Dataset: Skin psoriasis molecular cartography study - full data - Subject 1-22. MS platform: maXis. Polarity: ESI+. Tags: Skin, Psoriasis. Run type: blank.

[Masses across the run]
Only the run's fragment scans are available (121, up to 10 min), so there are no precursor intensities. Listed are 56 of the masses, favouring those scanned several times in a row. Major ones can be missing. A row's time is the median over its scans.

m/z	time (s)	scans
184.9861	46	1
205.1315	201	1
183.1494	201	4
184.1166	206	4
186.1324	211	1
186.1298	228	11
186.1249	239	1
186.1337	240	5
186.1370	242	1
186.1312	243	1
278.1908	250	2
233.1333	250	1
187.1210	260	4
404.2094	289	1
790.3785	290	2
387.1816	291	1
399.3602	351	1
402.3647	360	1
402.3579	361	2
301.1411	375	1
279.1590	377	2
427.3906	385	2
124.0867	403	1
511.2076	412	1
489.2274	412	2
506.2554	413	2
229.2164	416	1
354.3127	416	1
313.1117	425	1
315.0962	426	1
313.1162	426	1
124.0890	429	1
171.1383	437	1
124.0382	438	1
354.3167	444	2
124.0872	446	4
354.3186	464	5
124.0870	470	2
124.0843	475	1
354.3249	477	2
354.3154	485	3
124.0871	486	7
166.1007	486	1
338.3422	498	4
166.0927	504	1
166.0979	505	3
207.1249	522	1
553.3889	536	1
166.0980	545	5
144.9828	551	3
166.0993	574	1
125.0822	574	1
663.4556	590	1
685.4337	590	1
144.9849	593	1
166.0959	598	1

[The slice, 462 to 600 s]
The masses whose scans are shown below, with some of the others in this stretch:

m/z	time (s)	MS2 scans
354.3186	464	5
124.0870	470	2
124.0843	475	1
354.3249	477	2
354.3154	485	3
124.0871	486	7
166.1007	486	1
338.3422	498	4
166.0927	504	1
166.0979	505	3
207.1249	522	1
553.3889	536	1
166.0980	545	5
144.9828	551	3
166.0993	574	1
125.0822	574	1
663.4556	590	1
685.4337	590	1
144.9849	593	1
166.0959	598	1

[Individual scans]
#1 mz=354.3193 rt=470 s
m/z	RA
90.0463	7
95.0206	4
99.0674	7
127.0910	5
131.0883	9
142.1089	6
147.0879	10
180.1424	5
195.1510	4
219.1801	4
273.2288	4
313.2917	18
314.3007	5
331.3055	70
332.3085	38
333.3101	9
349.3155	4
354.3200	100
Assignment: Unknown.

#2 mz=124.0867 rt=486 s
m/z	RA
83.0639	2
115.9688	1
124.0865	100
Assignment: Composition C6H10N3+; not identified further. This scan alone may not settle the call.

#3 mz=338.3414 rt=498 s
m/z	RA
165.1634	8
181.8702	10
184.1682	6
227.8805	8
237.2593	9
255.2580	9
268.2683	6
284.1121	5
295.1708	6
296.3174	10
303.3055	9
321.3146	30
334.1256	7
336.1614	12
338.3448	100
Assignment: Precursor loses NH3 to 321.3146, H2O + NH3 to 303.3055. By mass alone: 165.1634 C12H21+.

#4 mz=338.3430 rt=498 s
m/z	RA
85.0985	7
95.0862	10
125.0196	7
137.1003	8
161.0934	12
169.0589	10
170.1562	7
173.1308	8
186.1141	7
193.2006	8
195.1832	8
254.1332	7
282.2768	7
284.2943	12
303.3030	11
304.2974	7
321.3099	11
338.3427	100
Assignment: Composition C22H44NO+; not identified further. This scan alone may not settle the call.

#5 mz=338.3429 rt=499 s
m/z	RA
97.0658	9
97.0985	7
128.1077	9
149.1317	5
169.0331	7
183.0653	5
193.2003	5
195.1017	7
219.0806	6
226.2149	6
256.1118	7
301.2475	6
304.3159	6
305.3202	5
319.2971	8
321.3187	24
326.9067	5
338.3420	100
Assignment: Composition C22H44NO+; not identified further. This scan alone may not settle the call.

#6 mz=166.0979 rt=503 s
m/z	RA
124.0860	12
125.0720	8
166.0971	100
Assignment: Tentative composition C8H12N3O+.
Fragment ions: m/z 124.0860 C6H10N3+ (C2H2O lost); m/z 125.0720 C6H9N2O+ (C2H3N lost); m/z 166.0971 C8H12N3O+ (precursor)

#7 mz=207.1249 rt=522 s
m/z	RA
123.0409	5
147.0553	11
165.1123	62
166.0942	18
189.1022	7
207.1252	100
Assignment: Ion C10H15N4O+, likely [M+H]+ of C10H14N4O; structure open. This scan alone may not settle the call.
Fragment ions: m/z 147.0553 C8H7N2O+ (C2H8N2 lost); m/z 165.1123 C8H13N4+ (C2H2O lost); m/z 207.1252 C10H15N4O+ (precursor)

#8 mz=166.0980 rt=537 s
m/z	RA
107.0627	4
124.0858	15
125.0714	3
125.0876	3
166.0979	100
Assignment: Ion C8H12N3O+, likely [M+H]+ of C8H11N3O; structure open.
Fragment ions: m/z 124.0858 C6H10N3+ (C2H2O lost); m/z 125.0714 C6H9N2O+ (C2H3N lost); m/z 166.0979 C8H12N3O+ (precursor)

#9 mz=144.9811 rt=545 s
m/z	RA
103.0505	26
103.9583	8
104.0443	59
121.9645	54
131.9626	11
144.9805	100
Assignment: Tentative composition C2H7ClO3P+. This scan alone may not settle the call. Some main peaks are unassigned, so the spectrum may be mixed.

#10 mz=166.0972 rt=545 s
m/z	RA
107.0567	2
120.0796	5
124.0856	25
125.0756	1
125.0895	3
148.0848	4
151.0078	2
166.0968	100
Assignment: Ion C8H12N3O+, likely [M+H]+ of C8H11N3O; structure open. This scan alone may not settle the call.
Fragment ions: m/z 124.0856 C6H10N3+ (C2H2O lost); m/z 166.0968 C8H12N3O+ (precursor)

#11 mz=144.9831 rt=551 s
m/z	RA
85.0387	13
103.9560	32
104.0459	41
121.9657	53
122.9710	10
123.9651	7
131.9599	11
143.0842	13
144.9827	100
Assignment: Composition C5H2N2NaS+; not identified further. This scan alone may not settle the call. Some main peaks are unassigned, so the spectrum may be mixed.

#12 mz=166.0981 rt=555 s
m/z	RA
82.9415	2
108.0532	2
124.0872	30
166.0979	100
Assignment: Ion C8H12N3O+, likely [M+H]+ of C8H11N3O; structure open. This scan alone may not settle the call.
Ranked candidates for C8H11N3O [M+H]+: N-(2,5-dimethylpyrimidin-4-yl)acetamide, CC(=O)Nc1nc(C)ncc1C (in silico), p=0.06; N-(2,6-dimethylpyrimidin-4-yl)acetamide, CC(=O)Nc1cc(C)nc(C)n1 (in silico), p=0.04; N-(4,6-dimethylpyrimidin-2-yl)acetamide, CC(=O)Nc1nc(C)cc(C)n1, p=0.04; other, p=0.86
Fragment ions: m/z 124.0872 C6H10N3+ (C2H2O lost); m/z 166.0979 C8H12N3O+ (precursor)

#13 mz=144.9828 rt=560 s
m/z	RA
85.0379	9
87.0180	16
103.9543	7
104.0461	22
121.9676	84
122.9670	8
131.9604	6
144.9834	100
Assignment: Tentative composition C5H2N2NaS+. This scan alone may not settle the call. Some main peaks are unassigned, so the spectrum may be mixed.

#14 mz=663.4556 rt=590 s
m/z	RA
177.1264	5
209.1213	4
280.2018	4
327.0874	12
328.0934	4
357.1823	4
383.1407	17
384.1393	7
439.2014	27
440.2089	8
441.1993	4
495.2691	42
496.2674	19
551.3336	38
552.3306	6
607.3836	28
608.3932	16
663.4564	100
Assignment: [M+H]+ of C42H63O4P, probably Tris(2,4-di-tert-butylphenyl)phosphate, CC(C)(C)c1ccc(OP(=O)(Oc2ccc(C(C)(C)C)cc2C(C)(C)C)Oc2ccc(C(C)(C)C)cc2C(C)(C)C)c(C(C)(C)C)c1.

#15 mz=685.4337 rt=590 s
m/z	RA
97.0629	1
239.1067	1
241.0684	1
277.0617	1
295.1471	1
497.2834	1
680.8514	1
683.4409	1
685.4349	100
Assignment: Comes out with scan 14, and together they fit one molecule, C42H63O4P, as [M+H]+ there and [M+Na]+ here. That would make the ion C42H63NaO4P+.

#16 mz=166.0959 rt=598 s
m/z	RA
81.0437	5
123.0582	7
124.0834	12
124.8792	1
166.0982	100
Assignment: Tentative composition C8H12N3O+. This scan alone may not settle the call.

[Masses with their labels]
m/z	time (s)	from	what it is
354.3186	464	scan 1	not assigned
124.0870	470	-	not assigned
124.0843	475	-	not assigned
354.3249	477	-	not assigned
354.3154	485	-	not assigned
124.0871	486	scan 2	probably C6H10N3+
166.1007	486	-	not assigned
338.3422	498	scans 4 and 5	probably C22H44NO+
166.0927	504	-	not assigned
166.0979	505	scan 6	tentatively C8H12N3O+
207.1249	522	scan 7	probably C10H14N4O [M+H]+
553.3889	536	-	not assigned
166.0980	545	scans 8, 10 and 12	probably C8H11N3O [M+H]+
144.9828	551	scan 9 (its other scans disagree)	tentatively C2H7ClO3P+ (the spectrum may be mixed)
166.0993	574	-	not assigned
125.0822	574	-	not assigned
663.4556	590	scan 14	likely Tris(2,4-di-tert-butylphenyl)phosphate, C42H63O4P [M+H]+, usually a lab contaminant
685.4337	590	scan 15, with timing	probably [M+Na]+ of the molecule that gives 663.4556 (likely Tris(2,4-di-tert-butylphenyl)phosphate), usually a lab contaminant
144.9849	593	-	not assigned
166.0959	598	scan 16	tentatively C8H12N3O+

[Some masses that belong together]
- At 590 s, 2 masses probably come from one molecule, likely Tris(2,4-di-tert-butylphenyl)phosphate (C42H63O4P), usually a lab contaminant: 663.4556 [M+H]+ and 685.4337 [M+Na]+.